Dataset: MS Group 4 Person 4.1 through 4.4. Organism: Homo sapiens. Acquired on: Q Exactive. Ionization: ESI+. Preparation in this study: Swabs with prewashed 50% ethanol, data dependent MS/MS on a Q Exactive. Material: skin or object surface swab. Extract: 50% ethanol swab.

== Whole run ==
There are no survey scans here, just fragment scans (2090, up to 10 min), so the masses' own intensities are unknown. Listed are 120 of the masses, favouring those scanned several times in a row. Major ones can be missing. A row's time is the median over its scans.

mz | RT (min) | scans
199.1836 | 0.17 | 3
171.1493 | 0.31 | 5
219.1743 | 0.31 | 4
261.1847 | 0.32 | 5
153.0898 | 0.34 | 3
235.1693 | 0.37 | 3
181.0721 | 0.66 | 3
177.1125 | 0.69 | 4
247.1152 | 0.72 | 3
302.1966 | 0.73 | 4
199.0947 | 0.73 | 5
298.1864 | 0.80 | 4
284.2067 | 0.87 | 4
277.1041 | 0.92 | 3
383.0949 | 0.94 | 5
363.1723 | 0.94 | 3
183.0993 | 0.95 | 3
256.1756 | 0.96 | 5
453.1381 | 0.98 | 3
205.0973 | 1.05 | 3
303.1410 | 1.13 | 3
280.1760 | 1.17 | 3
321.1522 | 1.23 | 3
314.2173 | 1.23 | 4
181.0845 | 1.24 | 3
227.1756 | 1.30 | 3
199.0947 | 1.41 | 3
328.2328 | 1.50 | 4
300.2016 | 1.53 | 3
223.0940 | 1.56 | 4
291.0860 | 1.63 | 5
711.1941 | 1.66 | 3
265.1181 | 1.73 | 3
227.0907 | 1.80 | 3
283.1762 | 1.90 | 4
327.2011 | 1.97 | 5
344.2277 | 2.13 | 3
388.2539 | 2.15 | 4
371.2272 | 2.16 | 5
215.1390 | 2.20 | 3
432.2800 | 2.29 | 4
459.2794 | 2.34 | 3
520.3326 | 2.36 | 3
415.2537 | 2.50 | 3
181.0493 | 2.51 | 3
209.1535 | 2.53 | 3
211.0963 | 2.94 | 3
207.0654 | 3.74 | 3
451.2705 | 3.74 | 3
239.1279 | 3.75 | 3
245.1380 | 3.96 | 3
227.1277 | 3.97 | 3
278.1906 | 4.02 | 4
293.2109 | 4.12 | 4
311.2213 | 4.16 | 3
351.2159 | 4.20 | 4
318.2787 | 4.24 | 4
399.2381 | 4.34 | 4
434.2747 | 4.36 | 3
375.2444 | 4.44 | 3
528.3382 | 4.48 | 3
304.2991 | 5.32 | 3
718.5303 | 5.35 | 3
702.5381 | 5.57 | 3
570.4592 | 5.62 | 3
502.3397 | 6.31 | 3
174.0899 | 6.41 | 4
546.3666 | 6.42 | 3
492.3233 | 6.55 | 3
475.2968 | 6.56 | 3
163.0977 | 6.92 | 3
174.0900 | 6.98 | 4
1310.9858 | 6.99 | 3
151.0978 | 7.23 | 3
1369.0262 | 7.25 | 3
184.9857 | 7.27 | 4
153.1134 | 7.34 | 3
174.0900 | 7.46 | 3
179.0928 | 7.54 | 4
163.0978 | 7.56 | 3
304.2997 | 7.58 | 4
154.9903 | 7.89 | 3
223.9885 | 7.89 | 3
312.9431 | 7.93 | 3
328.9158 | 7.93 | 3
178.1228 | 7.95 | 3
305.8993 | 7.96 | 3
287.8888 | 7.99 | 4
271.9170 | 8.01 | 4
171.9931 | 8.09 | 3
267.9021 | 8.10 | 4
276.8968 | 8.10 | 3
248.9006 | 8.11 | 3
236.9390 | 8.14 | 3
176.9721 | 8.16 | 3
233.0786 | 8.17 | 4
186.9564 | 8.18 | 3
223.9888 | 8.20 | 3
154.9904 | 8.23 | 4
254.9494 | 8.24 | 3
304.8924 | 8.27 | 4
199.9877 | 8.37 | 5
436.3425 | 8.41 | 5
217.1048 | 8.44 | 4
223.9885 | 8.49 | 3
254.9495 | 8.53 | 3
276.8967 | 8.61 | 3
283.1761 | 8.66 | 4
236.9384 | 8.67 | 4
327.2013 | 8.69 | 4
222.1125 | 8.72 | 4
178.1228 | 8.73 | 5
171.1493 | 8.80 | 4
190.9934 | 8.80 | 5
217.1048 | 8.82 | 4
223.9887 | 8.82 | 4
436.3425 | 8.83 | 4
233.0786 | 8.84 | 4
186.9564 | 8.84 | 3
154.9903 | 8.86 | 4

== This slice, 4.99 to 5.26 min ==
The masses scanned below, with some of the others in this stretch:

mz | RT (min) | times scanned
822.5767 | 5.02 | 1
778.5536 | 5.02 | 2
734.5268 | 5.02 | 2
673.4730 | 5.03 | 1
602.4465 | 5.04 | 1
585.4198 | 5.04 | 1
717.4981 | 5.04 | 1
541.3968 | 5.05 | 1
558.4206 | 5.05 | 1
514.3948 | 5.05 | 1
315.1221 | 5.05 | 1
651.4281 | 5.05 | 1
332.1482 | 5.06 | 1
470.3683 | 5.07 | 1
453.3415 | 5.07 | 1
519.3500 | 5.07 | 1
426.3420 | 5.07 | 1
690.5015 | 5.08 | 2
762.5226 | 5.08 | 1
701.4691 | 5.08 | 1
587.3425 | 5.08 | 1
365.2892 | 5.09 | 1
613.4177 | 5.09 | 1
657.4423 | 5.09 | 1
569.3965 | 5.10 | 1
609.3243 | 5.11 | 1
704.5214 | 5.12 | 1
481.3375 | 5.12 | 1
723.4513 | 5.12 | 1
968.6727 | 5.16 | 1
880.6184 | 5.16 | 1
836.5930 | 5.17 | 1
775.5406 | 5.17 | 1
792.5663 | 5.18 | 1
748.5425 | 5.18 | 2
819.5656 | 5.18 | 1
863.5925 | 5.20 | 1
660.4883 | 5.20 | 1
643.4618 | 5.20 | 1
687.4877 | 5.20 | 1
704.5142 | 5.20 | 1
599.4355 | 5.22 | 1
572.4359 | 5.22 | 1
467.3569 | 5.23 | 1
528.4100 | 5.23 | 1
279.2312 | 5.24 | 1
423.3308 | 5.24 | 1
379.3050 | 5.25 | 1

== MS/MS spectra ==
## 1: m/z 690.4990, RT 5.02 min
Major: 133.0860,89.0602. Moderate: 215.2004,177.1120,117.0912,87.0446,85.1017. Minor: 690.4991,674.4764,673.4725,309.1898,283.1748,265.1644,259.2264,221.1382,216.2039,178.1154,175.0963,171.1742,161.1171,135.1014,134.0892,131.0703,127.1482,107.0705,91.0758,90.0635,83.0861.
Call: [M+NH4]+ of C33H68O13; best candidate, uncertain: CCCCCCCCCOCCOCCOCCOCCOCCOCCOCCOCCOCCOCCOCCOCCO.
Chance of each structure for C33H68O13 [M+NH4]+: 52% CCCCCCCCCOCCOCCOCCOCCOCCOCCOCCOCCOCCOCCOCCOCCO; 48% something else
Peak formulas, by exact mass: 85.1017 = C6H13+; 87.0446 = C4H7O2+; 89.0602 = C4H9O2+; 117.0912 = C6H13O2+; 171.1742 = C11H23O+; 215.2004 = C13H27O2+; 259.2264 = C15H31O3+; 690.4991 = C33H72NO13+ precursor

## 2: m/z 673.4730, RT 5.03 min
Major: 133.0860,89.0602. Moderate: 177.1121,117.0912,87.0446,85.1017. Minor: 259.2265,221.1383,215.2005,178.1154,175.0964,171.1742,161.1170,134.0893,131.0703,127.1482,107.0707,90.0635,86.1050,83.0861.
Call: Elutes with scan 1, and together they fit one molecule, C33H68O13, as [M+NH4]+ there and [M+H]+ here. [M+H]+ of C33H68O13; a weak lead is CCCCCCCCCOCCOCCOCCOCCOCCOCCOCCOCCOCCOCCOCCOCCO or something close to it.
Chance of each structure for C33H68O13 [M+H]+: 41% CCCCCCCCCOCCOCCOCCOCCOCCOCCOCCOCCOCCOCCOCCOCCO; 59% something else
Peak formulas, by exact mass: 85.1017 = C6H13+; 87.0446 = C4H7O2+; 89.0602 = C4H9O2+; 117.0912 = C6H13O2+

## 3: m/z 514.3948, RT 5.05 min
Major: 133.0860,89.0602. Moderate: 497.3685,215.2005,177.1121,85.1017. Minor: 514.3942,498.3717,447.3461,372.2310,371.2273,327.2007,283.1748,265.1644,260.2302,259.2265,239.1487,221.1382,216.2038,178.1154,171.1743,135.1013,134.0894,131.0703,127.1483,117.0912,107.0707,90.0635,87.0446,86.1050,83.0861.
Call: [M+NH4]+ of C25H52O9; best candidate, uncertain: CCCCCCCCCOCCOCCOCCOCCOCCOCCOCCOCCO. Class: Organooxygen compounds.
Chance of each structure for C25H52O9 [M+NH4]+: 65% CCCCCCCCCOCCOCCOCCOCCOCCOCCOCCOCCO; 35% something else
Peak formulas, by exact mass: 85.1017 = C6H13+; 87.0446 = C4H7O2+; 89.0602 = C4H9O2+; 117.0912 = C6H13O2+; 171.1743 = C11H23O+; 215.2005 = C13H27O2+; 259.2265 = C15H31O3+; 371.2273 = C16H35O9+; 497.3685 = C25H53O9+ loss of NH3; 514.3942 = C25H56NO9+ precursor

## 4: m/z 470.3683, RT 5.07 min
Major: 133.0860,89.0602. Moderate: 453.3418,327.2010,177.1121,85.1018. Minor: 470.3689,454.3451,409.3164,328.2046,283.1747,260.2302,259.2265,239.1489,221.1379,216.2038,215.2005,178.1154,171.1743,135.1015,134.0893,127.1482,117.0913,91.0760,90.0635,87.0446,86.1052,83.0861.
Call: [M+NH4]+ of C23H48O8; best candidate, uncertain: CCCCCCCCCOCCOCCOCCOCCOCCOCCOCCO. Class: Organooxygen compounds.
Chance of each structure for C23H48O8 [M+NH4]+: 62% CCCCCCCCCOCCOCCOCCOCCOCCOCCOCCO; 38% something else
Peak formulas, by exact mass: 85.1018 = C6H13+; 89.0602 = C4H9O2+; 117.0913 = C6H13O2+; 127.1482 = C9H19+; 171.1743 = C11H23O+; 215.2005 = C13H27O2+; 327.2010 = C14H31O8+; 453.3418 = C23H49O8+ loss of NH3; 470.3689 = C23H52NO8+ precursor

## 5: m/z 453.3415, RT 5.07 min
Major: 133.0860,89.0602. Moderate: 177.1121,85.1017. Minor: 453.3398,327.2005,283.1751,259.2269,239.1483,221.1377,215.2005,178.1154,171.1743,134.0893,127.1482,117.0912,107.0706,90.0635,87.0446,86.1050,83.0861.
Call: Comes out with scan 4, and the two masses fit one molecule, C23H48O8, as [M+NH4]+ there and [M+H]+ here. [M+H]+ of C23H48O8; best candidate, uncertain: CCCCCCCCCOCCOCCOCCOCCOCCOCCOCCO. Class: Organooxygen compounds.
Chance of each structure for C23H48O8 [M+H]+: 52% CCCCCCCCCOCCOCCOCCOCCOCCOCCOCCO; 3% CC(C)CCCCCCOCCOCCOCCOCCOCCOCCOCCO (in silico); 45% something else
Peak formulas, by exact mass: 85.1017 = C6H13+; 89.0602 = C4H9O2+; 117.0912 = C6H13O2+; 453.3398 = C23H49O8+ precursor

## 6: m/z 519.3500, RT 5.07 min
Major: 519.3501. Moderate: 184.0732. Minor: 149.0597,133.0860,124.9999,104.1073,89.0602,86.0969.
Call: Appears at about the same time as scan 3, and the two masses fit one molecule, C25H52O9, as [M+NH4]+ there and [M+Na]+ here. From this scan alone: Small ions: 104.1073 C5H14NO+, 89.0602 C4H9O2+, 86.0969 C5H12N+. Often a marker: 104.1073 (choline); isomers are possible. No confident formula. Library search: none.

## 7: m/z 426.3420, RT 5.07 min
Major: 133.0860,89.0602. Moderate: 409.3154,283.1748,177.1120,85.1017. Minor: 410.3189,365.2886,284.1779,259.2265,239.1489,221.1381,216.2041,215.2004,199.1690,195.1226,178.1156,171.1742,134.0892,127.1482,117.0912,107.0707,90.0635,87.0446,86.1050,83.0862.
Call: [M+NH4]+ of C21H44O7; best candidate, uncertain: CCCCCCCCCOCCOCCOCCOCCOCCOCCO. Class: Organooxygen compounds.
Chance of each structure for C21H44O7 [M+NH4]+: 66% CCCCCCCCCOCCOCCOCCOCCOCCOCCO; 34% something else
Peak formulas, by exact mass: 85.1017 = C6H13+; 89.0602 = C4H9O2+; 215.2004 = C13H27O2+; 283.1748 = C12H27O7+; 409.3154 = C21H45O7+ loss of NH3

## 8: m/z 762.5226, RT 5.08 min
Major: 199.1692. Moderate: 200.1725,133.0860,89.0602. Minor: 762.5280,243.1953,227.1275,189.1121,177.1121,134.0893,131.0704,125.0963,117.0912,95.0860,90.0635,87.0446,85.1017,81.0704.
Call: Likely CCCCCCCCCC(=O)OCCOCCOCCOCCOCCOCCOCCOCCOCCOCCOCCOCCOCCO (C36H72O15, [M+NH4]+). Class: Fatty Acyls.
Chance of each structure for C36H72O15 [M+NH4]+: 72% CCCCCCCCCC(=O)OCCOCCOCCOCCOCCOCCOCCOCCOCCOCCOCCOCCOCCO; 28% something else
Peak formulas, by exact mass: 87.0446 = C4H7O2+; 89.0602 = C4H9O2+ (*CCOCCO); 199.1692 = C12H23O2+ (*CCOC(=O)CCCCCCCCC); 762.5280 = C36H76NO15+ precursor

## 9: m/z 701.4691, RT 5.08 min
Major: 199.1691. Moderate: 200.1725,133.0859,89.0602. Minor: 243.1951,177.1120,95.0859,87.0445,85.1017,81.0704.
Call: Likely CCCCCCCCCC(=O)OCCOCCOCCOCCOCCOCCOCCOCCOCCOCCOCCOCCO (C34H68O14, [M+H]+).
Chance of each structure for C34H68O14 [M+H]+: 75% CCCCCCCCCC(=O)OCCOCCOCCOCCOCCOCCOCCOCCOCCOCCOCCOCCO; 25% something else
Peak formulas, by exact mass: 89.0602 = C4H9O2+ (*CCOCCO); 199.1691 = C12H23O2+ (*CCOC(=O)CCCCCCCCC)

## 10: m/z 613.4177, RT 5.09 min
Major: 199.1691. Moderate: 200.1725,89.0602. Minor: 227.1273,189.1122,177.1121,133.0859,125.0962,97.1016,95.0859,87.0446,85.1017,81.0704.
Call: [M+H]+ of C30H60O12; best candidate, uncertain: CCCCCCCCCC(=O)OCCOCCOCCOCCOCCOCCOCCOCCOCCOCCO. Class: Fatty Acyls.
Chance of each structure for C30H60O12 [M+H]+: 69% CCCCCCCCCC(=O)OCCOCCOCCOCCOCCOCCOCCOCCOCCOCCO; 31% something else
Peak formulas, by exact mass: 89.0602 = C4H9O2+; 199.1691 = C12H23O2+

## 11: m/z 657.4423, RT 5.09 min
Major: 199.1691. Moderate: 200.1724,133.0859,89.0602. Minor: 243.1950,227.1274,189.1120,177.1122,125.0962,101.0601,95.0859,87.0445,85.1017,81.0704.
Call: Likely CCCCCCCCCC(=O)OCCOCCOCCOCCOCCOCCOCCOCCOCCOCCOCCO (C32H64O13, [M+H]+).
Chance of each structure for C32H64O13 [M+H]+: 73% CCCCCCCCCC(=O)OCCOCCOCCOCCOCCOCCOCCOCCOCCOCCOCCO; 27% something else
Peak formulas, by exact mass: 89.0602 = C4H9O2+ (*CCOCCO); 199.1691 = C12H23O2+ (*CCOC(=O)CCCCCCCCC)

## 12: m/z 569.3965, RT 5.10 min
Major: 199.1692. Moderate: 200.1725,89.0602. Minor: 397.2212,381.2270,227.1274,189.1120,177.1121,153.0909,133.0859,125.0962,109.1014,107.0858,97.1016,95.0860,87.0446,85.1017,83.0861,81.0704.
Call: Tentative formulas, best first: C32H58O6P+ 0.54. The first would be C32H57O6P as [M+H]+. Under C32H58O6P+: fragments: 199.1692 C12H23O2+, 125.0962 C8H13O+. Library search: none.

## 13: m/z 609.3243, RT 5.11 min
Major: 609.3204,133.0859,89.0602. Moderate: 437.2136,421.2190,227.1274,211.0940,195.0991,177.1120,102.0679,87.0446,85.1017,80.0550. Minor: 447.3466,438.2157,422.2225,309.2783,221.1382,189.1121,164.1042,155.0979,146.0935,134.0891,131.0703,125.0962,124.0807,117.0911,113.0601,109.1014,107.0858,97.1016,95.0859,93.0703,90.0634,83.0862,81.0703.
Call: Small ions: 125.0962 C8H13O+, 117.0911 C6H13O2+, 109.1014 C8H13+, 97.1016 C7H13+, 89.0602 C4H9O2+, 87.0446 C4H7O2+, 85.1017 C6H13+. Often a marker: 89.0602 (polyethylene glycol unit); isomers are possible. Tentative formulas, best first: C30H50NaO11+ 0.14. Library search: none.

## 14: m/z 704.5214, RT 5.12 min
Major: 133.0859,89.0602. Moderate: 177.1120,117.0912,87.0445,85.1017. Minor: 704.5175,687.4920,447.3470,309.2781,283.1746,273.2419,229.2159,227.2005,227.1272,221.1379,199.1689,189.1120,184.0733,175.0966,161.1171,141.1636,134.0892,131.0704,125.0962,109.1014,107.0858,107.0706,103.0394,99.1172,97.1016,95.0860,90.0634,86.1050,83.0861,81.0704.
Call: Tentative formulas, best first: C38H75NO8P+ 0.84. The first would be C38H74NO8P as [M+H]+. Under C38H75NO8P+: fragment formulas: 309.2781 C20H37O2+, 229.2159 C14H29O2+, 141.1636 C10H21+, 131.0704 C6H11O3+, 117.0912 C6H13O2+, 87.0445 C4H7O2+, 85.1017 C6H13+, 83.0861 C6H11+. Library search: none.

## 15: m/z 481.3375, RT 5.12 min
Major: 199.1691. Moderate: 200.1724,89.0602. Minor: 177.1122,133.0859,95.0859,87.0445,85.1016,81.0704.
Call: Ion formula probably C24H49O9+. This scan alone may not settle the call.
Chance of each structure for C24H48O9 [M+H]+: 18% CCCCCCCCCC(=O)OCCOCCOCCOCCOCCOCCOCCO; 82% something else
Peak formulas, by exact mass: 89.0602 = C4H9O2+; 199.1691 = C12H23O2+

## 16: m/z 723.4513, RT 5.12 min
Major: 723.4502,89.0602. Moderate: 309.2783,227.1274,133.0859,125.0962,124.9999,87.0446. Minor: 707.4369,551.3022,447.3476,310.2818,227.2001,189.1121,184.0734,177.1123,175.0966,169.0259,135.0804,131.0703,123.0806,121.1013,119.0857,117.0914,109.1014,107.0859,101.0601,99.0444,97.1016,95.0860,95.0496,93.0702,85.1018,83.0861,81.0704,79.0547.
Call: Appears at about the same time as scan 9, and together they fit one molecule, C34H68O14, as [M+H]+ there and [M+Na]+ here. [M+Na]+ of C34H68O14; best candidate, uncertain: CCCCCCCCCC(=O)OCCOCCOCCOCCOCCOCCOCCOCCOCCOCCOCCOCCO. Another ion of the same compound would help confirm this.
Peak formulas, by exact mass: 79.0547 = C6H7+; 81.0704 = C6H9+; 83.0861 = C6H11+; 85.1018 = C6H13+; 87.0446 = C4H7O2+; 89.0602 = C4H9O2+; 93.0702 = C7H9+; 95.0496 = C6H7O+; 95.0860 = C7H11+; 97.1016 = C7H13+; 99.0444 = C5H7O2+; 101.0601 = C5H9O2+; 107.0859 = C8H11+; 109.1014 = C8H13+; 117.0914 = C6H13O2+; 119.0857 = C9H11+; 121.1013 = C9H13+; 123.0806 = C8H11O+; 125.0962 = C8H13O+; 131.0703 = C6H11O3+; 135.0804 = C9H11O+; 175.0966 = C8H15O4+; 189.1121 = C9H17O4+; 227.1274 = C12H19O4+; 227.2001 = C14H27O2+; 309.2783 = C20H37O2+; 551.3022 = C24H48NaO12+; 723.4502 = C34H68NaO14+ precursor

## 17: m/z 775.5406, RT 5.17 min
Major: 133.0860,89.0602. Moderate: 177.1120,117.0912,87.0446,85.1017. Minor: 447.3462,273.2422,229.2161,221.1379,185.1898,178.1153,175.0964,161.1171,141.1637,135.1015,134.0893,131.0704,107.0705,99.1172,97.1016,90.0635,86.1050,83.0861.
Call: Ion formula probably C38H79O15+. Class: Organooxygen compounds.
Peak formulas, by exact mass: 85.1017 = C6H13+; 87.0446 = C4H7O2+; 89.0602 = C4H9O2+; 117.0912 = C6H13O2+

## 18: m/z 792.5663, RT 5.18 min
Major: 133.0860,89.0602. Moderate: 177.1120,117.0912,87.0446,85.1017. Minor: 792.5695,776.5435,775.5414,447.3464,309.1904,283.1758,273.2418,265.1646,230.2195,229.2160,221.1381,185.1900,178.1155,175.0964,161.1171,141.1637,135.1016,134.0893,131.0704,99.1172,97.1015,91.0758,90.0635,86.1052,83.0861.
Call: [M+NH4]+ of C38H78O15; a weak lead is CCCCCCCCCCOCCOCCOCCOCCOCCOCCOCCOCCOCCOCCOCCOCCOCCOCCO or something close to it.
Peak formulas, by exact mass: 85.1017 = C6H13+; 87.0446 = C4H7O2+; 89.0602 = C4H9O2+; 117.0912 = C6H13O2+; 131.0704 = C6H11O3+; 141.1637 = C10H21+; 185.1900 = C12H25O+; 221.1381 = C10H21O5+; 229.2160 = C14H29O2+; 273.2418 = C16H33O3+; 792.5695 = C38H82NO15+ precursor

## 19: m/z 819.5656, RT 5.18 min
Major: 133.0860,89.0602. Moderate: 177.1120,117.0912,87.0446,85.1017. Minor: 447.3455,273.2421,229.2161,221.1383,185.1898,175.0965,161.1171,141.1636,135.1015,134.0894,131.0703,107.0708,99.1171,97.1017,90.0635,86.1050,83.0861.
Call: Ion formula probably C40H83O16+.
Peak formulas, by exact mass: 85.1017 = C6H13+; 87.0446 = C4H7O2+; 89.0602 = C4H9O2+; 117.0912 = C6H13O2+; 131.0703 = C6H11O3+

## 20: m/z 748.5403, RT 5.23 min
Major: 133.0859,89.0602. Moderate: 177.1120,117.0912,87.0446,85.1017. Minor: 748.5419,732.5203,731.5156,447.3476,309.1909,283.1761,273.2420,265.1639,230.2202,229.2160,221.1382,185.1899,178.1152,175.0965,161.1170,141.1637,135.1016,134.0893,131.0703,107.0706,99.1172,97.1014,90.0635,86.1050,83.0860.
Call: [M+NH4]+ of C36H74O14; a weak lead is CCCCCCCCCCOCCOCCOCCOCCOCCOCCOCCOCCOCCOCCOCCOCCOCCO or something close to it. Class: Organooxygen compounds.
Peak formulas, by exact mass: 85.1017 = C6H13+; 87.0446 = C4H7O2+; 89.0602 = C4H9O2+; 117.0912 = C6H13O2+; 131.0703 = C6H11O3+; 221.1382 = C10H21O5+; 229.2160 = C14H29O2+; 273.2420 = C16H33O3+; 748.5419 = C36H78NO14+ precursor

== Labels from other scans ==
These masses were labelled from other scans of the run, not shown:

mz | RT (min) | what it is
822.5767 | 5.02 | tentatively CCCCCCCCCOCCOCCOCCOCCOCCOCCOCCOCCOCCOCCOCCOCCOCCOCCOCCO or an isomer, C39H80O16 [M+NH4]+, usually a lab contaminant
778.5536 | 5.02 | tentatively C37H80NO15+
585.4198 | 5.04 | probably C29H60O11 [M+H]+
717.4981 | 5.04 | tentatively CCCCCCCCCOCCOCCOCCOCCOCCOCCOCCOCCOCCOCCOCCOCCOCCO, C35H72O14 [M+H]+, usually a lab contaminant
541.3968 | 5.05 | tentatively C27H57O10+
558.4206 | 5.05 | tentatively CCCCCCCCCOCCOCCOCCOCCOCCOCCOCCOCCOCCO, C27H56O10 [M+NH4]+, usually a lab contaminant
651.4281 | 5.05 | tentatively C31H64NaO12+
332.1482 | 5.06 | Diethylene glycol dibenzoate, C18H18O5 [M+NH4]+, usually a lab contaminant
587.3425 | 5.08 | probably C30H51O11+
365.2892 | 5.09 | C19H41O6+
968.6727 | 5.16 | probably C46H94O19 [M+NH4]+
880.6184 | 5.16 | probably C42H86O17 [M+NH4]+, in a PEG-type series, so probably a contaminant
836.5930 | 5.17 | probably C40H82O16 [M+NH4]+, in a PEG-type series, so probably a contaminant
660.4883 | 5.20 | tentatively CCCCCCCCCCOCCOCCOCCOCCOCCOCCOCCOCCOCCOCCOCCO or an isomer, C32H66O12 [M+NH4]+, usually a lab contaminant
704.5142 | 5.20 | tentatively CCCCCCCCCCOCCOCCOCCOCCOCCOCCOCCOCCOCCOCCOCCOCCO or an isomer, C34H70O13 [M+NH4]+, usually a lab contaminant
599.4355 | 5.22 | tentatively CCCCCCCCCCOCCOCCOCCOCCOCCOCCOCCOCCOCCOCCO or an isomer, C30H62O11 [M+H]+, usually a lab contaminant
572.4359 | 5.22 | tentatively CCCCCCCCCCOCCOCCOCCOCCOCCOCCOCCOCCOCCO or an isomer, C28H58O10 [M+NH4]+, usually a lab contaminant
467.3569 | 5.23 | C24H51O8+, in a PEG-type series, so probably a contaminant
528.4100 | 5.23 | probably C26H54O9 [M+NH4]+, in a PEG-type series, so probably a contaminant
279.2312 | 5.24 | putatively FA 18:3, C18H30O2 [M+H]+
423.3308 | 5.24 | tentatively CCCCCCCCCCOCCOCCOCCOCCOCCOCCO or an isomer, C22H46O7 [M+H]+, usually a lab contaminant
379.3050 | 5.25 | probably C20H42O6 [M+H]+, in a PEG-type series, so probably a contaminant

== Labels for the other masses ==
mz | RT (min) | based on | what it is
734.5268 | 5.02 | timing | probably [M+NH4]+ of the molecule that gives 717.4981 (C35H72O14), usually a lab contaminant
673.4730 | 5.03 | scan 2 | tentatively CCCCCCCCCOCCOCCOCCOCCOCCOCCOCCOCCOCCOCCOCCOCCO or an isomer, C33H68O13 [M+H]+, usually a lab contaminant
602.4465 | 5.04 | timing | probably [M+NH4]+ of the molecule that gives 585.4198 (C29H60O11)
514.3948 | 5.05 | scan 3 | tentatively CCCCCCCCCOCCOCCOCCOCCOCCOCCOCCOCCO, C25H52O9 [M+NH4]+, usually a lab contaminant
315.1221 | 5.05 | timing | probably [M+H]+ of the molecule that gives 332.1482 (Diethylene glycol dibenzoate), usually a lab contaminant
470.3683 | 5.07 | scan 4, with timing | probably [M+NH4]+ of the molecule that gives 453.3415 (tentatively CCCCCCCCCOCCOCCOCCOCCOCCOCCOCCO), usually a lab contaminant
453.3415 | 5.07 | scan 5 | tentatively CCCCCCCCCOCCOCCOCCOCCOCCOCCOCCO, C23H48O8 [M+H]+, usually a lab contaminant
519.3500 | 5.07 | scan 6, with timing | probably [M+Na]+ of the molecule that gives 514.3948 (tentatively CCCCCCCCCOCCOCCOCCOCCOCCOCCOCCOCCO), usually a lab contaminant
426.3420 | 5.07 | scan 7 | tentatively CCCCCCCCCOCCOCCOCCOCCOCCOCCO, C21H44O7 [M+NH4]+, usually a lab contaminant
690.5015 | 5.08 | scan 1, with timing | probably [M+NH4]+ of the molecule that gives 673.4730 (C33H68O13), usually a lab contaminant
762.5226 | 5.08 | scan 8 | likely CCCCCCCCCC(=O)OCCOCCOCCOCCOCCOCCOCCOCCOCCOCCOCCOCCOCCO, C36H72O15 [M+NH4]+, usually a lab contaminant
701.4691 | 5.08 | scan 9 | likely CCCCCCCCCC(=O)OCCOCCOCCOCCOCCOCCOCCOCCOCCOCCOCCOCCO, C34H68O14 [M+H]+, usually a lab contaminant
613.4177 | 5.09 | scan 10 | tentatively CCCCCCCCCC(=O)OCCOCCOCCOCCOCCOCCOCCOCCOCCOCCO, C30H60O12 [M+H]+, usually a lab contaminant
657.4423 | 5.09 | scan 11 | likely CCCCCCCCCC(=O)OCCOCCOCCOCCOCCOCCOCCOCCOCCOCCOCCO, C32H64O13 [M+H]+, usually a lab contaminant
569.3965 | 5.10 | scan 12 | no label
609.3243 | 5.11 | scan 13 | no label
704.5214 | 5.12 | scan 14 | no label
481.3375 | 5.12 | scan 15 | tentatively C24H49O9+
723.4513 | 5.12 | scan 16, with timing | probably [M+Na]+ of the molecule that gives 701.4691 (C34H68O14), usually a lab contaminant
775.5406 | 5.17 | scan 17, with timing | probably [M+H]+ of the molecule that gives 792.5663 (C38H78O15), usually a lab contaminant
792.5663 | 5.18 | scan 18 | tentatively CCCCCCCCCCOCCOCCOCCOCCOCCOCCOCCOCCOCCOCCOCCOCCOCCOCCO or an isomer, C38H78O15 [M+NH4]+, usually a lab contaminant
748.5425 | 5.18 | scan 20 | tentatively CCCCCCCCCCOCCOCCOCCOCCOCCOCCOCCOCCOCCOCCOCCOCCOCCO or an isomer, C36H74O14 [M+NH4]+, usually a lab contaminant
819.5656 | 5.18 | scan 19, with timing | probably [M+H]+ of the molecule that gives 836.5930 (C40H82O16), in a PEG-type series, so probably a contaminant
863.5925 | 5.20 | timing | probably [M+H]+ of the molecule that gives 880.6184 (C42H86O17), in a PEG-type series, so probably a contaminant
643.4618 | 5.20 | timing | probably [M+H]+ of the molecule that gives 660.4883 (tentatively CCCCCCCCCCOCCOCCOCCOCCOCCOCCOCCOCCOCCOCCOCCO or an isomer), usually a lab contaminant
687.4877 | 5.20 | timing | probably [M+H]+ of the molecule that gives 704.5142 (C34H70O13), usually a lab contaminant

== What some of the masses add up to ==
- At 5.03 min, 2 masses probably come from one molecule, tentatively CCCCCCCCCOCCOCCOCCOCCOCCOCCOCCOCCOCCOCCOCCOCCO or an isomer (C33H68O13), usually a lab contaminant: 673.4730 [M+H]+ and 690.5015 [M+NH4]+.
- At 5.04 min, 2 masses probably come from one molecule, C29H60O11: 585.4198 [M+H]+ and 602.4465 [M+NH4]+.
- At 5.04 min, 2 masses probably come from one molecule, tentatively CCCCCCCCCOCCOCCOCCOCCOCCOCCOCCOCCOCCOCCOCCOCCOCCO (C35H72O14), usually a lab contaminant: 717.4981 [M+H]+ and 734.5268 [M+NH4]+.
- At 5.05 min, 2 masses probably come from one molecule, tentatively CCCCCCCCCOCCOCCOCCOCCOCCOCCOCCOCCO (C25H52O9), usually a lab contaminant: 514.3948 [M+NH4]+ and 519.3500 [M+Na]+.
- At 5.06 min, 2 masses probably come from one molecule, Diethylene glycol dibenzoate (C18H18O5), usually a lab contaminant: 332.1482 [M+NH4]+ and 315.1221 [M+H]+.
- At 5.07 min, 2 masses probably come from one molecule, tentatively CCCCCCCCCOCCOCCOCCOCCOCCOCCOCCO (C23H48O8), usually a lab contaminant: 453.3415 [M+H]+ and 470.3683 [M+NH4]+.
- At 5.08 min, 2 masses probably come from one molecule, likely CCCCCCCCCC(=O)OCCOCCOCCOCCOCCOCCOCCOCCOCCOCCOCCOCCO (C34H68O14), usually a lab contaminant: 701.4691 [M+H]+ and 723.4513 [M+Na]+.
- At 5.16 min, 2 masses probably come from one molecule, C42H86O17, in a PEG-type series, so probably a contaminant: 880.6184 [M+NH4]+ and 863.5925 [M+H]+.
- At 5.17 min, 2 masses probably come from one molecule, C40H82O16, in a PEG-type series, so probably a contaminant: 836.5930 [M+NH4]+ and 819.5656 [M+H]+.
- At 5.18 min, 2 masses probably come from one molecule, tentatively CCCCCCCCCCOCCOCCOCCOCCOCCOCCOCCOCCOCCOCCOCCOCCOCCOCCO or an isomer (C38H78O15), usually a lab contaminant: 792.5663 [M+NH4]+ and 775.5406 [M+H]+.
- At 5.20 min, 2 masses probably come from one molecule, tentatively CCCCCCCCCCOCCOCCOCCOCCOCCOCCOCCOCCOCCOCCOCCO or an isomer (C32H66O12), usually a lab contaminant: 660.4883 [M+NH4]+ and 643.4618 [M+H]+.
- At 5.20 min, 2 masses probably come from one molecule, tentatively CCCCCCCCCCOCCOCCOCCOCCOCCOCCOCCOCCOCCOCCOCCOCCO or an isomer (C34H70O13), usually a lab contaminant: 704.5142 [M+NH4]+ and 687.4877 [M+H]+.